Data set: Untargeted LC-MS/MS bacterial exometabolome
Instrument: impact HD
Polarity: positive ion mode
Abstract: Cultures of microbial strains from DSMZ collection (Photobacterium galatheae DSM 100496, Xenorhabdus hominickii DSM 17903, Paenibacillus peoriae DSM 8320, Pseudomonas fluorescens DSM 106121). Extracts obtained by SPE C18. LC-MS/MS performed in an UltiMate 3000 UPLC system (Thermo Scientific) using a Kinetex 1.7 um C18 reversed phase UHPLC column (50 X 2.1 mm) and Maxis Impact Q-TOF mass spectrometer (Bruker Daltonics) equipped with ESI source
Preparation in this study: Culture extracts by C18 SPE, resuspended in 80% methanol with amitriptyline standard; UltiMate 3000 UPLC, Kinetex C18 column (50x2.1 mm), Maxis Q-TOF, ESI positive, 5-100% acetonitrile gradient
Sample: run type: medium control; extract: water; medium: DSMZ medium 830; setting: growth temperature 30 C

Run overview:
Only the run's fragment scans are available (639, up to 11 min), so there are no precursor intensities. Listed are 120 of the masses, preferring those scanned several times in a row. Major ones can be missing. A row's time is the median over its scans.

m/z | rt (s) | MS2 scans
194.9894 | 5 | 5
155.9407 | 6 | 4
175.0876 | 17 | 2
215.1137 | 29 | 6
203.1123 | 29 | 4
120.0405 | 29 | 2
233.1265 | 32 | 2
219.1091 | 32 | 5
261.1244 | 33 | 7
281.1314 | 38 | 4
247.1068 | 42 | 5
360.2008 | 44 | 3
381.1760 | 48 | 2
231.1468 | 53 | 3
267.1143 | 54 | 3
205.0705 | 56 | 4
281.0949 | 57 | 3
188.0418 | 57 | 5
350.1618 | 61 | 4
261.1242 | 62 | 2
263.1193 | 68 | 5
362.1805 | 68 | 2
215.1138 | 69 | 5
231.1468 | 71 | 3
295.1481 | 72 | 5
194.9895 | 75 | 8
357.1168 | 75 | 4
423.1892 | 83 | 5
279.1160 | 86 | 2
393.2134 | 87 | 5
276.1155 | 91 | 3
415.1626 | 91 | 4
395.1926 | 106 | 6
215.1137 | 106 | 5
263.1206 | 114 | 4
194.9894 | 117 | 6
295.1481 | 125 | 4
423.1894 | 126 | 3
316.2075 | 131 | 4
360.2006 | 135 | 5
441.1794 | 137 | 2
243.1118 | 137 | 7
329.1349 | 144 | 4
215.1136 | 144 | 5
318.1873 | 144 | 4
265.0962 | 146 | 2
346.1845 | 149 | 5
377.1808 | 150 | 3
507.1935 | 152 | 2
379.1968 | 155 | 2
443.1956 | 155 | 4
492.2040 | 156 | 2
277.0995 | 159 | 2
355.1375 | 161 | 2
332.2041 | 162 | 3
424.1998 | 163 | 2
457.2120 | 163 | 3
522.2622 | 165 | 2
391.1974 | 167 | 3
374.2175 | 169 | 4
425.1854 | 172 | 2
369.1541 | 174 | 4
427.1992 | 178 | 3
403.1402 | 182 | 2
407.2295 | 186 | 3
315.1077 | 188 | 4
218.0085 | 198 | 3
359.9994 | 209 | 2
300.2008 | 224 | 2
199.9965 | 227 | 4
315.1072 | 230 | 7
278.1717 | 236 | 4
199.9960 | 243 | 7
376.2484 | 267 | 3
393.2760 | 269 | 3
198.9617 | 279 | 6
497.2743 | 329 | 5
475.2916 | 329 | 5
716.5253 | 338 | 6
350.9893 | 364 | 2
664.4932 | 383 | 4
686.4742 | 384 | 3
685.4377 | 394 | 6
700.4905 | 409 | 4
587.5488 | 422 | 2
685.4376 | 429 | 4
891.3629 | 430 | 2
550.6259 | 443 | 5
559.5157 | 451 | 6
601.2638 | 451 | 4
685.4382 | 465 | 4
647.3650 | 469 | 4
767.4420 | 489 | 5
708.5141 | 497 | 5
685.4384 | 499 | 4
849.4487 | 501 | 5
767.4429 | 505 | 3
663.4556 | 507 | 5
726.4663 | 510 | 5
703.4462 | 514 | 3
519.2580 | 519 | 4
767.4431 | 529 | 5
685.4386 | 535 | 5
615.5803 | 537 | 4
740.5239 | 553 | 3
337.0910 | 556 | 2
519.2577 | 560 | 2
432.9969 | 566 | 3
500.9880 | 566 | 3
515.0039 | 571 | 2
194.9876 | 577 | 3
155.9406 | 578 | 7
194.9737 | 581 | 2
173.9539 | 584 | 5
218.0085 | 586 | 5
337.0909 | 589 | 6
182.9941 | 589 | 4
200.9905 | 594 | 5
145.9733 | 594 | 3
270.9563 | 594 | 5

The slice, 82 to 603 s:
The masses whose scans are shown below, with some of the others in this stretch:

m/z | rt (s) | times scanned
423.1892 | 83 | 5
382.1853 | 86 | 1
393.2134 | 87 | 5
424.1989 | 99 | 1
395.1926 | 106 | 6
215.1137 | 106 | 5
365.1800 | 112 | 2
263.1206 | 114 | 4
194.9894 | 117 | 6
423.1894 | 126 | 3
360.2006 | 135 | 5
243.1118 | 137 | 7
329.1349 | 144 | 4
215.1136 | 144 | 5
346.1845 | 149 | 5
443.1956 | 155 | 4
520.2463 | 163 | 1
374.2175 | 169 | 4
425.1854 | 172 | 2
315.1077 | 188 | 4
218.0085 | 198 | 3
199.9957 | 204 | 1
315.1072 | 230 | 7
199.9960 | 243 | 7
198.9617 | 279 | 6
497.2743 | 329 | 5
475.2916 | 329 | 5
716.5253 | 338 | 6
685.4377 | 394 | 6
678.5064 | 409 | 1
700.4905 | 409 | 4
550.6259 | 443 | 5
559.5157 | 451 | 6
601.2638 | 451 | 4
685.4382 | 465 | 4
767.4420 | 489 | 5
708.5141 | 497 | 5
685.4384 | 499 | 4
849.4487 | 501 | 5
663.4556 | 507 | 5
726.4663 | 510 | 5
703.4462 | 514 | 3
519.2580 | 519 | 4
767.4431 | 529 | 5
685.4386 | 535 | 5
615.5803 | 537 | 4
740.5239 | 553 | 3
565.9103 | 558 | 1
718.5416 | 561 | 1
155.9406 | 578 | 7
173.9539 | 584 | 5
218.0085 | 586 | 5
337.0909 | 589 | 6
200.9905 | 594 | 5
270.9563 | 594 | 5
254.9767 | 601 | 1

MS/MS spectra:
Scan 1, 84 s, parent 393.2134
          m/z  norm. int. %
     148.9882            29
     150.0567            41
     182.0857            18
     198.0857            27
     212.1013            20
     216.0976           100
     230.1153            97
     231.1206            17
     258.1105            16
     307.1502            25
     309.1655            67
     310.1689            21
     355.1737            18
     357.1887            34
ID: Losses from the precursor: 2 H2O to 357.1887. No formula scored well. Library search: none.

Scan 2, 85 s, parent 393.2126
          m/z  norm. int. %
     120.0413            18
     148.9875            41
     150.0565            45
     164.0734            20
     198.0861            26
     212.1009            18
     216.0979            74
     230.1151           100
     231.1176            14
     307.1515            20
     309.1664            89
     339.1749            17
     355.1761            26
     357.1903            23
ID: Losses from the precursor: 2 H2O to 357.1903. No formula scored well. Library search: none.

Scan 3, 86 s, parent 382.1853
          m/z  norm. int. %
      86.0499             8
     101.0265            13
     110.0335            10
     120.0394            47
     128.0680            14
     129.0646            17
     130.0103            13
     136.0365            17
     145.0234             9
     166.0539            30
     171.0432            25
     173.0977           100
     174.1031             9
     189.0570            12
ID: Low-mass fragments fit 110.0335 C4H4N3O+. No formula scored well. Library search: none.

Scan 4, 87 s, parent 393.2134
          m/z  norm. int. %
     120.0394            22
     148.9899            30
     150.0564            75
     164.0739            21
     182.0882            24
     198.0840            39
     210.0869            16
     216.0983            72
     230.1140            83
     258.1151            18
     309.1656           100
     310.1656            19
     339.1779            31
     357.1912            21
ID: Losses from the precursor: 2 H2O to 357.1912. No formula scored well. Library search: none.

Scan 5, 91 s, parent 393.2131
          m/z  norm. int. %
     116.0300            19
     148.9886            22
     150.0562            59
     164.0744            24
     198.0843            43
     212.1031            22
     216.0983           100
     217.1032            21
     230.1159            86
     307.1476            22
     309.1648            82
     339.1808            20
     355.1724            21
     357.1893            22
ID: Losses from the precursor: 2 H2O to 357.1893, 3 H2O to 339.1808. No formula scored well. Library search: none.

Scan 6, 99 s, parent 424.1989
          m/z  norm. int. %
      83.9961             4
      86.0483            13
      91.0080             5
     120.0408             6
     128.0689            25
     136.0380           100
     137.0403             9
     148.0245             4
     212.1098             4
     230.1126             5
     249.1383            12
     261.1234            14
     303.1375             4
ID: C22H26N5O4+; most likely C22H25N5O4 as [M+H]+. No structure assigned.
Peak assignments: 230.1126 = C9H16N3O4+; 249.1383 = C17H17N2+; 261.1234 = C14H17N2O3+

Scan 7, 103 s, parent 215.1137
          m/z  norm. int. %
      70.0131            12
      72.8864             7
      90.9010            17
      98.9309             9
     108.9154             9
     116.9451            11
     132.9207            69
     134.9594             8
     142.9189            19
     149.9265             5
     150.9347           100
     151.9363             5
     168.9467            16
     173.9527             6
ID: Reads as inorganic or metal-containing ion.

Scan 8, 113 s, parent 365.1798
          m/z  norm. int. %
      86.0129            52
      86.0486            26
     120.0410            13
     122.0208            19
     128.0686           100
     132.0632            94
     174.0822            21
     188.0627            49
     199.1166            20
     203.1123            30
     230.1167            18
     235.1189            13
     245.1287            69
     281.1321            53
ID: No formula scored well. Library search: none.

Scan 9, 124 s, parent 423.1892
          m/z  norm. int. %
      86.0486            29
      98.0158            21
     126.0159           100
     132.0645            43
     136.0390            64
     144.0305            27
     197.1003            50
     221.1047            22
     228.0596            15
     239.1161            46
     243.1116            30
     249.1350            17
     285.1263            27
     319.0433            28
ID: Low-mass fragments fit 132.0645 C5H10NO3+. No formula scored well. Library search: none.

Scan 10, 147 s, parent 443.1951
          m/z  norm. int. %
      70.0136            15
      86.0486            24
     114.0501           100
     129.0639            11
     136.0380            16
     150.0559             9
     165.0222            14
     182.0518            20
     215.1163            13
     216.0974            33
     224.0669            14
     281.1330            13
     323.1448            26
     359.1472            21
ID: No formula scored well. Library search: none.

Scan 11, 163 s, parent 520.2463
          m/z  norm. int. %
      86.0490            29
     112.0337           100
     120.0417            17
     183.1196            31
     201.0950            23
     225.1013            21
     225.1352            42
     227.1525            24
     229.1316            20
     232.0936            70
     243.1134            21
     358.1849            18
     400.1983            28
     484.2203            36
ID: Losses from the precursor: 2 H2O to 484.2203. No formula scored well. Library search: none.

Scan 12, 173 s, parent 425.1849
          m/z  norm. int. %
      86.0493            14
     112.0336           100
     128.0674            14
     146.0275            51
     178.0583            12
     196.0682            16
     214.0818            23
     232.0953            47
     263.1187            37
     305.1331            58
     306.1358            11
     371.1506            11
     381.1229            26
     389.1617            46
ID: Losses from the precursor: 2 H2O to 389.1617, 3 H2O to 371.1506. No formula scored well. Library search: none.

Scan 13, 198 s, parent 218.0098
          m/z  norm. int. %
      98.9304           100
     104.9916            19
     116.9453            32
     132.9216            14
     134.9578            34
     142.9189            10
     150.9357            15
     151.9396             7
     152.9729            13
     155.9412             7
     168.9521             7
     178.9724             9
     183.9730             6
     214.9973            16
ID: Reads as inorganic or metal-containing ion.

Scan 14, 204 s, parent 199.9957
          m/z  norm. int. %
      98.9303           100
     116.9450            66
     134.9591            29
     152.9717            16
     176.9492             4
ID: Reads as inorganic or metal-containing ion.

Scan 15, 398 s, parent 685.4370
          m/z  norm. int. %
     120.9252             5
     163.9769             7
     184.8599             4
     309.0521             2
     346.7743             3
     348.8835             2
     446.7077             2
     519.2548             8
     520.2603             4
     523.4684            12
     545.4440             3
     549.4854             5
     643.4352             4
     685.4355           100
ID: The ion is C42H63NaO4P+. This ion alone may not settle the call.

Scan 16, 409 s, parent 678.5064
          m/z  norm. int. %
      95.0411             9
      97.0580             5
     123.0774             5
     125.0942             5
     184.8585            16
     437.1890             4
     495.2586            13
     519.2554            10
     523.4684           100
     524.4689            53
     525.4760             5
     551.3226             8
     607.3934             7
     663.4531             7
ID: C36H73NO8P+; most likely C36H72NO8P as [M+H]+. No structure assigned.
Candidates for C36H72NO8P [M+H]+, with the chance of each: CCCCCCCCCCCCCCCC(=O)OCC(COP(=O)(O)OCCNC)OC(=O)CCCCCCCCCCCCC: 0.17; CCCCCCCCCCCCCCCC(=O)OC(COC(=O)CCCCCCCCCCCCC)COP(=O)(O)OCCNC: 0.10; CCCCCCCCCCCCCCC(=O)OCC(COP(=O)(O)OCCNC)OC(=O)CCCCCCCCCCCCCC: 0.09; other: 0.64
Peak assignments: 524.4689 = C32H62NO4+

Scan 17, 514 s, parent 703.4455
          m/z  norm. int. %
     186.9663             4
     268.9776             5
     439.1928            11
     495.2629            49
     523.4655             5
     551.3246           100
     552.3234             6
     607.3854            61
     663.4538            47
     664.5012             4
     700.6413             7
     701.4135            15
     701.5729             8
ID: Best ion formula, uncertain: C42H65NaO5P+.
Peak assignments: 607.3854 = C36H57NaO4P+

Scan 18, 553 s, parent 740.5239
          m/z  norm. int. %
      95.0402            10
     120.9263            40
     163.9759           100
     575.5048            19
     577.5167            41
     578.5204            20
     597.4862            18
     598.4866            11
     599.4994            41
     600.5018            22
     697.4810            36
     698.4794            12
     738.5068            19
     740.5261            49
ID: Best ion formula, uncertain: C39H76NNaO8P+.
Peak assignments: 598.4866 = C38H64NO4+; 599.4994 = C37H68NaO4+; 600.5018 = C38H66NO4+; 697.4810 = C37H71NaO8P+; 740.5261 = C39H76NNaO8P+ (precursor)

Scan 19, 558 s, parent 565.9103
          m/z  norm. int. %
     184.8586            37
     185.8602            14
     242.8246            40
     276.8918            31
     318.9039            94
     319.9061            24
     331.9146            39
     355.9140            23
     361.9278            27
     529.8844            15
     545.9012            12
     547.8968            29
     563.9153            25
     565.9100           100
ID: Reads as inorganic or metal-containing ion.

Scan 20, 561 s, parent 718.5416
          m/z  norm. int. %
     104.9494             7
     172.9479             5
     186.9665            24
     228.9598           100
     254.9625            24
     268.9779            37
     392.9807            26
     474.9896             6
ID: The ion is C39H77NO8P+. This scan alone may not settle the call. Some main peaks are unassigned, so the spectrum may be mixed.

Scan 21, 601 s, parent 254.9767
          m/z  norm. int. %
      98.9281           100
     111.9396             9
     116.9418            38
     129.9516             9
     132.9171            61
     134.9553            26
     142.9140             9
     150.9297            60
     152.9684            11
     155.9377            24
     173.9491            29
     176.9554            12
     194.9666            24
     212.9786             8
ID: Reads as inorganic or metal-containing ion.

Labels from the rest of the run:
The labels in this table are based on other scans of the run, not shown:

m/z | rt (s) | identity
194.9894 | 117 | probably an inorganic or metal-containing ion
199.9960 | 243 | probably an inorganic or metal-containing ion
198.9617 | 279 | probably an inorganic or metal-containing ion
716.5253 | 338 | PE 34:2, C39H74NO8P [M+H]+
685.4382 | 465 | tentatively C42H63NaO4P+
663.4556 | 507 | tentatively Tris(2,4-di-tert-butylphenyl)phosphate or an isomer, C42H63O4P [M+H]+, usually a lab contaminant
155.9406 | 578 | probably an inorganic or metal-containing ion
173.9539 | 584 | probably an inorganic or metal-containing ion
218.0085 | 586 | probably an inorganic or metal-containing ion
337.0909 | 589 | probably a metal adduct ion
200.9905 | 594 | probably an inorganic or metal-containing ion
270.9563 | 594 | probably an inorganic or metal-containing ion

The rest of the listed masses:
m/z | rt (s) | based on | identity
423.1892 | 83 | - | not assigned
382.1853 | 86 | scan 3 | not assigned
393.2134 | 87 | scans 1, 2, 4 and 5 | not assigned
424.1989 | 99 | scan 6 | probably C22H25N5O4 [M+H]+
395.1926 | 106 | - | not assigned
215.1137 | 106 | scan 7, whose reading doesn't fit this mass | not assigned
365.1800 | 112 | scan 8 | not assigned
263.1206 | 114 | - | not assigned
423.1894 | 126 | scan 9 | not assigned
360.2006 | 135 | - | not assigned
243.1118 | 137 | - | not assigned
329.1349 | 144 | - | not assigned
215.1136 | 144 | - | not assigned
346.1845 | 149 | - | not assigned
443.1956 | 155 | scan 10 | not assigned
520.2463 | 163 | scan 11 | not assigned
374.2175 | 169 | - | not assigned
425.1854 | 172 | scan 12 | not assigned
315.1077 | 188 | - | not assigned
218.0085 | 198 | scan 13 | probably an inorganic or metal-containing ion
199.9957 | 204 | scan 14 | probably an inorganic or metal-containing ion
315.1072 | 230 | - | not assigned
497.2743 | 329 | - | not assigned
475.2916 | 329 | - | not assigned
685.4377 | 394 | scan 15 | probably C42H63NaO4P+
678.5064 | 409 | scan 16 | probably C36H72NO8P [M+H]+
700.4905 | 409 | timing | probably [M+Na]+ of the molecule that gives 678.5064 (C36H72NO8P)
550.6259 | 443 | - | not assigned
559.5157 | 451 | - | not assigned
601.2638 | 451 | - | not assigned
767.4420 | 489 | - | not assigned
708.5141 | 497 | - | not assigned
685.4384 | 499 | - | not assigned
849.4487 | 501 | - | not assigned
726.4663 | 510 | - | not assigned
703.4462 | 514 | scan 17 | tentatively C42H65NaO5P+
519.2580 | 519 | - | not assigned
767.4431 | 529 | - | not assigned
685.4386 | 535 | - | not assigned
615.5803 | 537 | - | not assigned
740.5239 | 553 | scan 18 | tentatively C39H76NNaO8P+
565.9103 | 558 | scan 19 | probably an inorganic or metal-containing ion
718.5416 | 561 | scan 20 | probably C39H77NO8P+ (the spectrum may be mixed)
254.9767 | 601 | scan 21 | probably an inorganic or metal-containing ion

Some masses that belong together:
- At 409 s, 2 masses probably come from one molecule, C36H72NO8P: 678.5064 [M+H]+ and 700.4905 [M+Na]+.